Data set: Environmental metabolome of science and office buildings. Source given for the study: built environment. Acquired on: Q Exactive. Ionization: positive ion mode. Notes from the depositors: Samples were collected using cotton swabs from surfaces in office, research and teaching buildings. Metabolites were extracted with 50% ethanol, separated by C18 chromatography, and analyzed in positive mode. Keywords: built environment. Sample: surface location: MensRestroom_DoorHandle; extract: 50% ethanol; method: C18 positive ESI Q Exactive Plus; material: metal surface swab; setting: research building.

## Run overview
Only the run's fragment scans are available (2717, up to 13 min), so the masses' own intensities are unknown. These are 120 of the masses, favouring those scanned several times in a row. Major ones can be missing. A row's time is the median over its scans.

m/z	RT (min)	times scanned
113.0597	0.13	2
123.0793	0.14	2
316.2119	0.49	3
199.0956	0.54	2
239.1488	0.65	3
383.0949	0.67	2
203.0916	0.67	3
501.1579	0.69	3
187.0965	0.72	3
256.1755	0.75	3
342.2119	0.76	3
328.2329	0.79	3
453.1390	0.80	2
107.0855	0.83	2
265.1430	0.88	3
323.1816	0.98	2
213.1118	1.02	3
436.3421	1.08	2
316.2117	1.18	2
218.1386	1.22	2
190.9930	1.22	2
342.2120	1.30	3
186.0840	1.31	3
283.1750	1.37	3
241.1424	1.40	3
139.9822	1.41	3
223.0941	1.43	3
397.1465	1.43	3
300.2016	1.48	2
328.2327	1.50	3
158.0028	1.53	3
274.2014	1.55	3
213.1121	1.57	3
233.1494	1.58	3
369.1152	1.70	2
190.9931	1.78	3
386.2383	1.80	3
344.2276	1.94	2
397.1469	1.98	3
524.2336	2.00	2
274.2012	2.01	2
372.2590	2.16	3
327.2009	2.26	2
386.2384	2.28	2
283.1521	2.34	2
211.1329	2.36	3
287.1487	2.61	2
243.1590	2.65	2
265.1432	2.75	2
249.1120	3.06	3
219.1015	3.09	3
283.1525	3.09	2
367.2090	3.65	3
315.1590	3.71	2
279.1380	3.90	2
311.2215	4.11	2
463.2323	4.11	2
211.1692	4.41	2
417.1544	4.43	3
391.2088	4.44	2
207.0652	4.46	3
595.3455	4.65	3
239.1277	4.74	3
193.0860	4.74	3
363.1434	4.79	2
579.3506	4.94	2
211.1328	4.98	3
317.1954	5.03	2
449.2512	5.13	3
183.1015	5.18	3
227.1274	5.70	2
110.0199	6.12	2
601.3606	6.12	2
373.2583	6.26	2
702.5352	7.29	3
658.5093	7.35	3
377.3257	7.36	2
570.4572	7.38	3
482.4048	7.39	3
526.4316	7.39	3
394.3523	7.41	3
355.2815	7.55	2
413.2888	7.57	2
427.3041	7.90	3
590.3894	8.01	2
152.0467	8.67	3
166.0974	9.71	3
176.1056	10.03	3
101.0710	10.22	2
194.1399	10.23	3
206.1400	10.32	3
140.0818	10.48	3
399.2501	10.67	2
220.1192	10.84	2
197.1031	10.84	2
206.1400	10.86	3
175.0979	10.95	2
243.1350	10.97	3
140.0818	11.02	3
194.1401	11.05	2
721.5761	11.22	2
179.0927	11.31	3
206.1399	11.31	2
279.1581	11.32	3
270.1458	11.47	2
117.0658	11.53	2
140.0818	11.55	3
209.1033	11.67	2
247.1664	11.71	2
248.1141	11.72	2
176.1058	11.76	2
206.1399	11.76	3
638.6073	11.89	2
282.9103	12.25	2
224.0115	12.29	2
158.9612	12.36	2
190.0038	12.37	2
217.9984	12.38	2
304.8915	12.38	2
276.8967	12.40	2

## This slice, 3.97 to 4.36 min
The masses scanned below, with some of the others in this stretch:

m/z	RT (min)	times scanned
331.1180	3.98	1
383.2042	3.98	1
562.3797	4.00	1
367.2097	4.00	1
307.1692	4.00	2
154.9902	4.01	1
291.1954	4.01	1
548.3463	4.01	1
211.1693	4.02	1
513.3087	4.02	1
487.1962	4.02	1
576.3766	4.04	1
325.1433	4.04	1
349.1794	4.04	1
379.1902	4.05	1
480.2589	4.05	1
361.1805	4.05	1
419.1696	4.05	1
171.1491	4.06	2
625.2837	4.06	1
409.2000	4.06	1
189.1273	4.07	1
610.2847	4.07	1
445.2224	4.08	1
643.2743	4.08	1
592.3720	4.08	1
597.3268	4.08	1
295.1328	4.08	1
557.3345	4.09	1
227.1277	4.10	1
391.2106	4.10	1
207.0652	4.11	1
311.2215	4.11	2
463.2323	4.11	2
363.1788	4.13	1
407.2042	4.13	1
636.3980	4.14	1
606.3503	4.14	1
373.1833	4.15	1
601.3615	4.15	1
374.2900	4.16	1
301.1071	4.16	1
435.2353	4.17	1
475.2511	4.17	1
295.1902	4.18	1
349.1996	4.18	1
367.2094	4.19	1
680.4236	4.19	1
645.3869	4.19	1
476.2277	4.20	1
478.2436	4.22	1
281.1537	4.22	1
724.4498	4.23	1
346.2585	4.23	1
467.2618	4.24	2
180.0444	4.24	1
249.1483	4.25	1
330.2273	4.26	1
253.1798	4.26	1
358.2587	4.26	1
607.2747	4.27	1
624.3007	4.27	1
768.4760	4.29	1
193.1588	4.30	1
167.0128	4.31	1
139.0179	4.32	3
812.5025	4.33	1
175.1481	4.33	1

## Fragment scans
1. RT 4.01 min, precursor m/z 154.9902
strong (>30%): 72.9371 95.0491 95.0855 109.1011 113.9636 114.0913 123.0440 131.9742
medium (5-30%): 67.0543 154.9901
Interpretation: Likely iron adduct ion: FeC4H7N2O+. A better scan would help confirm this.

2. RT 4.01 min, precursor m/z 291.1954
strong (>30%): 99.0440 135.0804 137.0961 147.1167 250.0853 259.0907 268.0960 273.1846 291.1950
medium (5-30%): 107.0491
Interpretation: Likely formula C18H26O3 ([M+H]+, ion C18H27O3+).
Peak formulas, by exact mass:
99.0440 C5H7O2+
107.0491 C7H7O+
135.0804 C9H11O+
137.0961 C9H13O+
147.1167 C11H15+
273.1846 C18H25O2+ (loss of H2O)
291.1950 precursor

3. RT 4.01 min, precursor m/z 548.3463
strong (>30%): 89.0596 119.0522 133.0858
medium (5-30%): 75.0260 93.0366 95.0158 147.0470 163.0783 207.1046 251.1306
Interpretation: Small ions: 133.0858 C6H13O3+, 89.0596 C4H9O2+. Commonly read as 133.0858 (polyethylene glycol unit), 89.0596 (polyethylene glycol unit), though other structures fit. Formula: undetermined. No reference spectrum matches.

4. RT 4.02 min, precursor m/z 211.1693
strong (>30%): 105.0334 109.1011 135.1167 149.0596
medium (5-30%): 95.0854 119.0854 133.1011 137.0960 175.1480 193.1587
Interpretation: Likely formula C13H22O2 ([M+H]+, ion C13H23O2+).
Peak formulas, by exact mass:
95.0854 C7H11+
109.1011 C8H13+
133.1011 C10H13+
135.1167 C10H15+ (loss of C3H8O2)
137.0960 C9H13O+ (loss of C4H10O)
175.1480 C13H19+ (loss of 2 H2O)
193.1587 C13H21O+ (loss of H2O)

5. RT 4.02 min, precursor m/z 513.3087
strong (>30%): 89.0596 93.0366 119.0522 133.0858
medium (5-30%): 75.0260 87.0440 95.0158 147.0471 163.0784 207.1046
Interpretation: Ranked ion formulas (unconfirmed): C24H49O9S+ 0.83. If right, neutral C24H48O9S, [M+H]+. If C24H49O9S+: assigned product ions: 207.1046 C9H19O3S+, 163.0784 C7H15O2S+, 147.0471 C6H11O2S+, 133.0858 C6H13O3+, 119.0522 C5H11OS+, 95.0158 C2H7O2S+, 93.0366 C3H9OS+, 89.0596 C4H9O2+, 87.0440 C4H7O2+, 75.0260 C3H7S+. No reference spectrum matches.

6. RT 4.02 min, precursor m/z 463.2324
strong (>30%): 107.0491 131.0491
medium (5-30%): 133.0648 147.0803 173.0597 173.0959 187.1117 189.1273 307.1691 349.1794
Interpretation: 2-[1,7-bis(4-hydroxyphenyl)heptan-3-yloxy]-6-(hydroxymethyl)oxane-3,4,5-triol, C25H34O8, [M+H]+, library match (level 2). SMILES OCC1OC(OC(CCCCc2ccc(O)cc2)CCc2ccc(O)cc2)C(O)C(O)C1O A positional isomer or stereoisomer could give the same spectrum. Class: Phenylpropanoids and polyketides / Diarylheptanoids.
Peak formulas, by exact mass:
107.0491 C7H7O+
131.0491 C9H7O+
133.0648 C9H9O+
147.0803 C10H11O+
173.0597 C11H9O2+
173.0959 C12H13O+
187.1117 C13H15O+
189.1273 C13H17O+
349.1794 C23H25O3+

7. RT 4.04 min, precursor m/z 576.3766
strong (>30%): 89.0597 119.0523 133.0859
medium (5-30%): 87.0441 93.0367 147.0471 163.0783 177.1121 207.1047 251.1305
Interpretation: Small ions: 133.0859 C6H13O3+, 89.0597 C4H9O2+, 87.0441 C4H7O2+. Commonly read as 133.0859 (polyethylene glycol unit), 89.0597 (polyethylene glycol unit), though other structures fit. Formula: undetermined. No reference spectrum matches.

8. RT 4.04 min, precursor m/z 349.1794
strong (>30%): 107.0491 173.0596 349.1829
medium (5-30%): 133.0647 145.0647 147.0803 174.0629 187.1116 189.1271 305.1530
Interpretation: Best ion formula, uncertain: C23H25O3+.
Peak formulas, by exact mass:
107.0491 C7H7O+
133.0647 C9H9O+
145.0647 C10H9O+
147.0803 C10H11O+
173.0596 C11H9O2+
187.1116 C13H15O+
189.1271 C13H17O+
305.1530 C21H21O2+ (loss of C2H4O)
349.1829 precursor

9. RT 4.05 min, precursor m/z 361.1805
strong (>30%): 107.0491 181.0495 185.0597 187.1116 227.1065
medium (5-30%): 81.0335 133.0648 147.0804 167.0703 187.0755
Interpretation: Ranked ion formulas (unconfirmed): C24H25O3+ 0.80. If C24H25O3+: peaks explained: 227.1065 C15H15O2+, 187.1116 C13H15O+, 187.0755 C12H11O2+, 185.0597 C12H9O2+, 167.0703 C9H11O3+, 147.0804 C10H11O+, 133.0648 C9H9O+, 107.0491 C7H7O+, 81.0335 C5H5O+. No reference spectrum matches.

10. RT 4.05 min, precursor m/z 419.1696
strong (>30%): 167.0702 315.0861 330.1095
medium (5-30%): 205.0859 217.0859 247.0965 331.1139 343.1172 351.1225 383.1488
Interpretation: [M+H]+ of C22H26O8; probably syringaresinol, COc1cc(C2OCC3C(c4cc(OC)c(O)c(OC)c4)OCC23)cc(OC)c1O or a near isomer.
Peak formulas, by exact mass:
167.0702 C9H11O3+
205.0859 C12H13O3+
217.0859 C13H13O3+
247.0965 C14H15O4+
315.0861 C17H15O6+
330.1095 C18H18O6+•
343.1172 C19H19O6+ (loss of C3H8O2)
351.1225 C21H19O5+
383.1488 C22H23O6+ (loss of 2 H2O)
Possible structures for C22H26O8 [M+H]+ (probability):
syringaresinol, COc1cc(C2OCC3C(c4cc(OC)c(O)c(OC)c4)OCC23)cc(OC)c1O: 0.33
other: 0.67

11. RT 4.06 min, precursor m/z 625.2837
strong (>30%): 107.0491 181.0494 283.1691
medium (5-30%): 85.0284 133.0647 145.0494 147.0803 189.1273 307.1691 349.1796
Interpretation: Small ions: 145.0494 C6H9O4+, 107.0491 C7H7O+, 85.0284 C4H5O2+. Formula: undetermined. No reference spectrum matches.

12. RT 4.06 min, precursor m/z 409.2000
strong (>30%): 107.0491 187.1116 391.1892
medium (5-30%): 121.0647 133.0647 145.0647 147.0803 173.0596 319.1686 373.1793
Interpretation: Neutral losses: H2O to 391.1892, 2 H2O to 373.1793. Ranked ion formulas (unconfirmed): C25H29O5+ 0.79; C17H33N2O7S+ 0.15. If C25H29O5+: assigned ions: 391.1892 C25H27O4+, 373.1793 C25H25O3+, 319.1686 C22H23O2+, 187.1116 C13H15O+, 173.0596 C11H9O2+, 147.0803 C10H11O+, 145.0647 C10H9O+, 133.0647 C9H9O+, 121.0647 C8H9O+, 107.0491 C7H7O+. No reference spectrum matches.

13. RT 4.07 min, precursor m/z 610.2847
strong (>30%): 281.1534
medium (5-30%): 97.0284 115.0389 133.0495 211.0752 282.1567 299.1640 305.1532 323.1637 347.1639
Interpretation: [M+NH4]+ of C30H40O12; a weak lead is Aceroside III, OCC1(O)COC(OCC2OC(OC3CCCCc4ccc(O)c(c4)Oc4ccc(cc4)CC3)C(O)C(O)C2O)C1O or something close to it.
Peak formulas, by exact mass:
97.0284 C5H5O2+
115.0389 C5H7O3+
133.0495 C5H9O4+
211.0752 C14H11O2+
281.1534 C19H21O2+
299.1640 C19H23O3+
305.1532 C21H21O2+
323.1637 C21H23O3+
Possible structures for C30H40O12 [M+NH4]+ (probability):
Aceroside III, OCC1(O)COC(OCC2OC(OC3CCCCc4ccc(O)c(c4)Oc4ccc(cc4)CC3)C(O)C(O)C2O)C1O: 0.34
OCC1(O)COC(OCC2OC(OC3CCCCc4ccc(O)c(c4)Oc4cccc(c4)CC3)C(O)C(O)C2O)C1O: 0.13
other: 0.53

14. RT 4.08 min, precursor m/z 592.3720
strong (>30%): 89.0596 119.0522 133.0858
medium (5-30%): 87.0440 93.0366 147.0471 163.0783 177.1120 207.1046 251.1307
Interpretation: Small ions: 133.0858 C6H13O3+, 89.0596 C4H9O2+, 87.0440 C4H7O2+. Commonly read as 133.0858 (polyethylene glycol unit), 89.0596 (polyethylene glycol unit), though other structures fit. Formula: undetermined. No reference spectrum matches.

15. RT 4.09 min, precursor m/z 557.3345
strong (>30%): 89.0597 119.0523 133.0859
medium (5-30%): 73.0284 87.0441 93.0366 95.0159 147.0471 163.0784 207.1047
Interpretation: Small ions: 133.0859 C6H13O3+, 89.0597 C4H9O2+, 87.0441 C4H7O2+, 73.0284 C3H5O2+. Commonly read as 133.0859 (polyethylene glycol unit), 89.0597 (polyethylene glycol unit), though other structures fit. Formula: undetermined. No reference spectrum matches.

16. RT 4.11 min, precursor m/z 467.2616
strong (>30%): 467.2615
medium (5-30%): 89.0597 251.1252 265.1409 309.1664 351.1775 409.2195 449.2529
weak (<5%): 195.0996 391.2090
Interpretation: Likely formula C23H40O8 ([M+Na]+, ion C23H40NaO8+).
Peak formulas, by exact mass:
89.0597 C4H9O2+
195.0996 C9H16NaO3+
251.1252 C12H20NaO4+
265.1409 C13H22NaO4+
309.1664 C15H26NaO5+
351.1775 C17H28NaO6+
391.2090 C20H32NaO6+ (loss of C3H8O2)
409.2195 C20H34NaO7+ (loss of C3H6O)
467.2615 precursor

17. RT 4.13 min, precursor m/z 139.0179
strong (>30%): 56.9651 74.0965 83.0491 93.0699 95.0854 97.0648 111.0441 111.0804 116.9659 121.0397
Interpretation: Formula: undetermined. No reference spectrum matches.

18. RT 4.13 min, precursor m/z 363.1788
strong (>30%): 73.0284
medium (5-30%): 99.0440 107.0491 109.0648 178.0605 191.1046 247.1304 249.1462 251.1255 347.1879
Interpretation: Small ions: 109.0648 C7H9O+, 107.0491 C7H7O+, 99.0440 C5H7O2+, 73.0284 C3H5O2+. Formula: undetermined. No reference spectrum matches.

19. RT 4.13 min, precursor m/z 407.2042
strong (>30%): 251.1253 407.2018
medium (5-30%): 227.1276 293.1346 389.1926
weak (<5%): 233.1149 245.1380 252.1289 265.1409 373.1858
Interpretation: Likely formula C20H32O7 ([M+Na]+, ion C20H32NaO7+).
Peak formulas, by exact mass:
227.1276 C12H19O4+
233.1149 C12H18NaO3+
245.1380 C12H21O5+
251.1253 C12H20NaO4+
265.1409 C13H22NaO4+
389.1926 C20H30NaO6+ (loss of H2O)
407.2018 precursor

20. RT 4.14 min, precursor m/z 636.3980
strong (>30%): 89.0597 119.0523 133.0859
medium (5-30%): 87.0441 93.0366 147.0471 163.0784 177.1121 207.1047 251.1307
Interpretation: Small ions: 133.0859 C6H13O3+, 89.0597 C4H9O2+, 87.0441 C4H7O2+. Commonly read as 133.0859 (polyethylene glycol unit), 89.0597 (polyethylene glycol unit), though other structures fit. Formula: undetermined. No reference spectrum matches.

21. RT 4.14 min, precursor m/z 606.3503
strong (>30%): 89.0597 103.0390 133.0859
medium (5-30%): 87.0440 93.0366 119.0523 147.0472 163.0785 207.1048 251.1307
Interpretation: Best ion formula, uncertain: C30H48N5O8+. The call may need more than this one scan.
Peak formulas, by exact mass:
87.0440 C4H7O2+
103.0390 C4H7O3+
207.1048 C15H13N+•
251.1307 C17H17NO+•

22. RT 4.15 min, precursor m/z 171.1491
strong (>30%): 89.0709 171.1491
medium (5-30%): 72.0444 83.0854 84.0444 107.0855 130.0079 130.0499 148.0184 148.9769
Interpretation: Likely formula C9H18N2O ([M+H]+, ion C9H19N2O+). A better scan would help confirm this.
Peak formulas, by exact mass:
72.0444 C3H6NO+ (loss of C6H13N)
83.0854 C6H11+ (loss of C3H8N2O)
84.0444 C4H6NO+ (loss of C5H13N)
89.0709 C3H9N2O+ (loss of C6H10)
107.0855 C8H11+
171.1491 precursor

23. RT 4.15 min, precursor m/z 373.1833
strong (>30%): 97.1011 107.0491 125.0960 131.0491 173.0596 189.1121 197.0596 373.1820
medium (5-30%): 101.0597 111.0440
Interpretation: Small ions: 125.0960 C8H13O+, 111.0440 C6H7O2+, 107.0491 C7H7O+, 101.0597 C5H9O2+, 97.1011 C7H13+. Ranked ion formulas (unconfirmed): C16H30NaO8+ 0.48; C22H29O3S+ 0.31. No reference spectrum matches.

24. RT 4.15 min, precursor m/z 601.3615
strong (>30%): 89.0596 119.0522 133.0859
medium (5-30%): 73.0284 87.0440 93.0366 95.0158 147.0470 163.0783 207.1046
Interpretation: Small ions: 133.0859 C6H13O3+, 89.0596 C4H9O2+, 87.0440 C4H7O2+, 73.0284 C3H5O2+. Commonly read as 133.0859 (polyethylene glycol unit), 89.0596 (polyethylene glycol unit), though other structures fit. Ranked ion formulas (unconfirmed): C28H57O11S+ 0.12. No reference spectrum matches.

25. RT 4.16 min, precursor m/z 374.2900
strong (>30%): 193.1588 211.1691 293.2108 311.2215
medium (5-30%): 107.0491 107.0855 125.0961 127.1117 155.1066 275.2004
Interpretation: The ion is C20H40NO5+. A better scan would help confirm this.
Peak formulas, by exact mass:
107.0491 C7H7O+
107.0855 C8H11+
125.0961 C8H13O+
127.1117 C8H15O+
155.1066 C9H15O2+
193.1588 C13H21O+
211.1691 C13H23O2+
275.2004 C18H27O2+
293.2108 C18H29O3+
311.2215 C18H31O4+

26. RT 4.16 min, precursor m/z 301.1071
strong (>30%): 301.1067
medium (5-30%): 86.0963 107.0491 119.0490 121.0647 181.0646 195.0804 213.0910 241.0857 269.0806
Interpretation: Neutral losses: CH4O to 269.0806, C2H4O2 to 241.0857. Small ions: 121.0647 C8H9O+, 107.0491 C7H7O+, 86.0963 C5H12N+. Commonly read as 86.0963 (leucine or isoleucine immonium), though other structures fit. Formula: undetermined. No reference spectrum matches.

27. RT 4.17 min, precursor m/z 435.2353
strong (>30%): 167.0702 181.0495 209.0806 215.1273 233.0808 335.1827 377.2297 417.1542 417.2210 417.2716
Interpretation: Small ions: 167.0702 C9H11O3+. Ranked ion formulas (unconfirmed): C22H36NaO7+ 0.24. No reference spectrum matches.

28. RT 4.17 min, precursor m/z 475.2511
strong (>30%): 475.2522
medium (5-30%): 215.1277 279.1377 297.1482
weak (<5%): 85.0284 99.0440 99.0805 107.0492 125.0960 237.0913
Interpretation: Likely formula C21H40O10 ([M+Na]+, ion C21H40NaO10+). This ion alone may not settle the call.
Peak formulas, by exact mass:
85.0284 C4H5O2+
99.0440 C5H7O2+
99.0805 C6H11O+
107.0492 C7H7O+
125.0960 C8H13O+
215.1277 C11H19O4+
237.0913 C16H13O2+
475.2522 precursor

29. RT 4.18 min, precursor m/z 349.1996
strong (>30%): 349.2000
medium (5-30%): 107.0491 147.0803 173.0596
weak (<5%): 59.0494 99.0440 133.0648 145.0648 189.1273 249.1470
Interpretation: Small ions: 107.0491 C7H7O+, 99.0440 C5H7O2+, 59.0494 C3H7O+. Formula: undetermined. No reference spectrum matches.

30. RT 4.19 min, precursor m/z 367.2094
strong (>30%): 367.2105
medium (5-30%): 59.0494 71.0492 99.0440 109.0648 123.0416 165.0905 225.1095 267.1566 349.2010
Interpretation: Best ion formula, uncertain: C18H32NaO6+. A better scan would help confirm this.
Peak formulas, by exact mass:
59.0494 C3H7O+
71.0492 C4H7O+
99.0440 C5H7O2+
109.0648 C7H9O+
123.0416 C5H8NaO2+
165.0905 C10H13O2+
225.1095 C10H18NaO4+
267.1566 C13H24NaO4+
367.2105 precursor

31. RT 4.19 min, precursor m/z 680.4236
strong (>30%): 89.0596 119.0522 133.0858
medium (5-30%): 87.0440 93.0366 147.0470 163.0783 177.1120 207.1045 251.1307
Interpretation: Small ions: 133.0858 C6H13O3+, 89.0596 C4H9O2+, 87.0440 C4H7O2+. Commonly read as 133.0858 (polyethylene glycol unit), 89.0596 (polyethylene glycol unit), though other structures fit. Formula: undetermined. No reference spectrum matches.

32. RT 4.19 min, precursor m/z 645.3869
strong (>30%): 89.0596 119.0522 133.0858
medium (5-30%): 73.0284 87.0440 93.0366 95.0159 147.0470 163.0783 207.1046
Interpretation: Small ions: 133.0858 C6H13O3+, 89.0596 C4H9O2+, 87.0440 C4H7O2+, 73.0284 C3H5O2+. Commonly read as 133.0858 (polyethylene glycol unit), 89.0596 (polyethylene glycol unit), though other structures fit. Ranked ion formulas (unconfirmed): C30H61O12S+ 0.10. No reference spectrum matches.

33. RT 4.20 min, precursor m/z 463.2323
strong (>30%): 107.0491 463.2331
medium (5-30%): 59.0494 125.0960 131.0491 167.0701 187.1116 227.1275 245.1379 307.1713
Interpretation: Likely formula C25H34O8 ([M+H]+, ion C25H35O8+).
Peak formulas, by exact mass:
59.0494 C3H7O+
107.0491 C7H7O+
125.0960 C8H13O+
131.0491 C9H7O+
167.0701 C9H11O3+
187.1116 C13H15O+
227.1275 C12H19O4+
245.1379 C12H21O5+
463.2331 precursor

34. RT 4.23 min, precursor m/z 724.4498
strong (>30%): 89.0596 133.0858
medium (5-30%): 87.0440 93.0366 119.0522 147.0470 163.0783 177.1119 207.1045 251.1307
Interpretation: Small ions: 133.0858 C6H13O3+, 89.0596 C4H9O2+, 87.0440 C4H7O2+. Commonly read as 133.0858 (polyethylene glycol unit), 89.0596 (polyethylene glycol unit), though other structures fit. Formula: undetermined. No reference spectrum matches.

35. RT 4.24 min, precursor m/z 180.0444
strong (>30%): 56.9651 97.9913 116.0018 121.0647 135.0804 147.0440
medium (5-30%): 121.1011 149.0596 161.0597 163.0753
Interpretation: Likely calcium adduct ion: CaC6H10N3O+.

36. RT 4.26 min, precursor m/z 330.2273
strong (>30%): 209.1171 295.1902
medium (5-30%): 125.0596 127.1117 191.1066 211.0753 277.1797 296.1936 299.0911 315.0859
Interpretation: Likely formula C17H28O5 ([M+NH4]+, ion C17H32NO5+). Much of the strong signal is not assigned to this ion.

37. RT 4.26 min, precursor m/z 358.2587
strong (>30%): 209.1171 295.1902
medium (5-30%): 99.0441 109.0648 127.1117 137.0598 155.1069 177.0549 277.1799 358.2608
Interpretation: Likely formula C19H32O5 ([M+NH4]+, ion C19H36NO5+). A better scan would help confirm this.
Peak formulas, by exact mass:
99.0441 C5H7O2+
109.0648 C7H9O+
127.1117 C8H15O+
137.0598 C8H9O2+
155.1069 C9H15O2+
177.0549 C10H9O3+
277.1799 C17H25O3+
295.1902 C17H27O4+
358.2608 precursor

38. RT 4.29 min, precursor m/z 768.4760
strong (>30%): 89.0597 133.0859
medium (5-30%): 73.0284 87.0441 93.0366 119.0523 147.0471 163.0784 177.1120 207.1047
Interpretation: Small ions: 133.0859 C6H13O3+, 89.0597 C4H9O2+, 87.0441 C4H7O2+, 73.0284 C3H5O2+. Commonly read as 133.0859 (polyethylene glycol unit), 89.0597 (polyethylene glycol unit), though other structures fit. Formula: undetermined. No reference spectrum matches.

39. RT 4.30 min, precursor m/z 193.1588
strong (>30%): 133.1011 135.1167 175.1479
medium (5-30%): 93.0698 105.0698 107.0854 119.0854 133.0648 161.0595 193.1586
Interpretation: Likely formula C13H20O ([M+H]+, ion C13H21O+).
Peak formulas, by exact mass:
93.0698 C7H9+
105.0698 C8H9+ (loss of C5H12O)
107.0854 C8H11+ (loss of C5H10O)
119.0854 C9H11+ (loss of C4H10O)
133.1011 C10H13+ (loss of C3H8O)
135.1167 C10H15+ (loss of C3H6O)
175.1479 C13H19+ (loss of H2O)
193.1586 precursor
Possible structures for C13H20O [M+H]+ (probability):
Ionone, CC(=O)C=CC1C(C)=CCCC1(C)C: 0.05
1-(3-methyl-6-prop-1-en-2-ylcyclohex-2-en-1-yl)propan-2-one, C=C(C)C1CCC(C)=CC1CC(C)=O: 0.05
pseudoionone, CC(=O)C=CC=C(C)CCC=C(C)C: 0.04
other: 0.86

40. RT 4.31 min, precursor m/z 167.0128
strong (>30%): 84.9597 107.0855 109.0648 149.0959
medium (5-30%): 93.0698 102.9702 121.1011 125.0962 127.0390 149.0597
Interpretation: Likely inorganic or metal-containing ion. A better scan would help confirm this.

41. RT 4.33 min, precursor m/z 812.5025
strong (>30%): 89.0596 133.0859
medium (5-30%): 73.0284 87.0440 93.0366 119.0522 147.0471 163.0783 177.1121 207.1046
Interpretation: Small ions: 133.0859 C6H13O3+, 89.0596 C4H9O2+, 87.0440 C4H7O2+, 73.0284 C3H5O2+. Commonly read as 133.0859 (polyethylene glycol unit), 89.0596 (polyethylene glycol unit), though other structures fit. Formula: undetermined. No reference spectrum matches.

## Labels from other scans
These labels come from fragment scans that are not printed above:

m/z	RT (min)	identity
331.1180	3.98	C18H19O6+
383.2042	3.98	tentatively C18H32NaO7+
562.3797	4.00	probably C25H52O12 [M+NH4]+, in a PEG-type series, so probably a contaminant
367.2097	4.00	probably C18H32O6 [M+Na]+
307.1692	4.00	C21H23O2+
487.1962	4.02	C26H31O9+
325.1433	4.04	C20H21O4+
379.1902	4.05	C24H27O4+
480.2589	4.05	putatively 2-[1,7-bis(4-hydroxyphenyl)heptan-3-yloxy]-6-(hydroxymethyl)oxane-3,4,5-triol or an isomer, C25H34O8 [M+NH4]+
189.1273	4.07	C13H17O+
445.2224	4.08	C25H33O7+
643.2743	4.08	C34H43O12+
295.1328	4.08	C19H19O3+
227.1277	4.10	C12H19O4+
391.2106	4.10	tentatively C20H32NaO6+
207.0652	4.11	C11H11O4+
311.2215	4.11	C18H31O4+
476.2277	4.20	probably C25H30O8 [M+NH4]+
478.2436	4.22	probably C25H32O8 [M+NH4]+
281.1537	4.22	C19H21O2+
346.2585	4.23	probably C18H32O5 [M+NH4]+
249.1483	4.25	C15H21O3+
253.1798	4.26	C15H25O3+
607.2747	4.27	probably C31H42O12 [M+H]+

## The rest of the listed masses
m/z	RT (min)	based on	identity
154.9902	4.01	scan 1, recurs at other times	probably an iron adduct ion (perhaps background, or a peak's tail)
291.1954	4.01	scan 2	probably C18H26O3 [M+H]+
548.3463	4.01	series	likely an ethoxylated polymer, one of a series 44.026 Da apart in neutral mass
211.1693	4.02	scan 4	probably C13H22O2 [M+H]+
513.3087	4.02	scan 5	unassigned
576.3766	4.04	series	likely an ethoxylated polymer, one of a series 44.026 Da apart in neutral mass
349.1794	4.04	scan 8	tentatively C23H25O3+
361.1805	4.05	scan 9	unassigned
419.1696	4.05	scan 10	likely syringaresinol or an isomer, C22H26O8 [M+H]+
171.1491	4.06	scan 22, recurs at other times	probably C9H18N2O [M+H]+ (perhaps background, or a peak's tail)
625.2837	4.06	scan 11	unassigned
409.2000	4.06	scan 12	unassigned
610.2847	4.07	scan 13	tentatively Aceroside III or an isomer, C30H40O12 [M+NH4]+
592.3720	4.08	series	likely an ethoxylated polymer, one of a series 44.026 Da apart in neutral mass
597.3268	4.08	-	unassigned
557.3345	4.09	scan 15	unassigned
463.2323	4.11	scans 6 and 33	putatively 2-[1,7-bis(4-hydroxyphenyl)heptan-3-yloxy]-6-(hydroxymethyl)oxane-3,4,5-triol or an isomer, C25H34O8 [M+H]+
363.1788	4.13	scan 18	unassigned
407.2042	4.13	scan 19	probably C20H32O7 [M+Na]+
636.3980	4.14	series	likely an ethoxylated polymer, one of a series 44.026 Da apart in neutral mass
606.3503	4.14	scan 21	tentatively C30H48N5O8+
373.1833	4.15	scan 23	unassigned
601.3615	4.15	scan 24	unassigned
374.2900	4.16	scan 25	probably C20H40NO5+
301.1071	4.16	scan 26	unassigned
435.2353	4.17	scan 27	unassigned
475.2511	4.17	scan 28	probably C21H40O10 [M+Na]+
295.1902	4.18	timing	probably [M+H-H2O]+ of the molecule that gives 330.2273 (C17H28O5)
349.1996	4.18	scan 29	unassigned
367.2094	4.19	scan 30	tentatively C18H32NaO6+
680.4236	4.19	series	likely an ethoxylated polymer, one of a series 44.026 Da apart in neutral mass
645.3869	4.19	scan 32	unassigned
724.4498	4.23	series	likely an ethoxylated polymer, one of a series 44.026 Da apart in neutral mass
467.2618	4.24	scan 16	probably C23H40O8 [M+Na]+
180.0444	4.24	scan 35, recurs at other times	probably a calcium adduct ion (perhaps background, or a peak's tail)
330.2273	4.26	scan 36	probably C17H28O5 [M+NH4]+ (the spectrum may be mixed)
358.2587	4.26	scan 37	probably C19H32O5 [M+NH4]+
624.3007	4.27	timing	probably [M+NH4]+ of the molecule that gives 607.2747 (C31H42O12)
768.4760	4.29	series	likely an ethoxylated polymer, one of a series 44.026 Da apart in neutral mass
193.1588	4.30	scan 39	probably C13H20O [M+H]+
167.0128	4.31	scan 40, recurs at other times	probably an inorganic or metal-containing ion (perhaps background, or a peak's tail)
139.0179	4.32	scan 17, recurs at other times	unassigned (perhaps background, or a peak's tail)
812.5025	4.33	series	likely an ethoxylated polymer, one of a series 44.026 Da apart in neutral mass
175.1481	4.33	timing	probably [M+H-H2O]+ of the molecule that gives 193.1588 (C13H20O)

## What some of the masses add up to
- At 4.26 min, 2 masses probably come from one molecule, C17H28O5: 330.2273 [M+NH4]+ and 295.1902 [M+H-H2O]+.
- At 4.27 min, 2 masses probably come from one molecule, C31H42O12: 607.2747 [M+H]+ and 624.3007 [M+NH4]+.
- At 4.30 min, 2 masses probably come from one molecule, C13H20O: 193.1588 [M+H]+ and 175.1481 [M+H-H2O]+.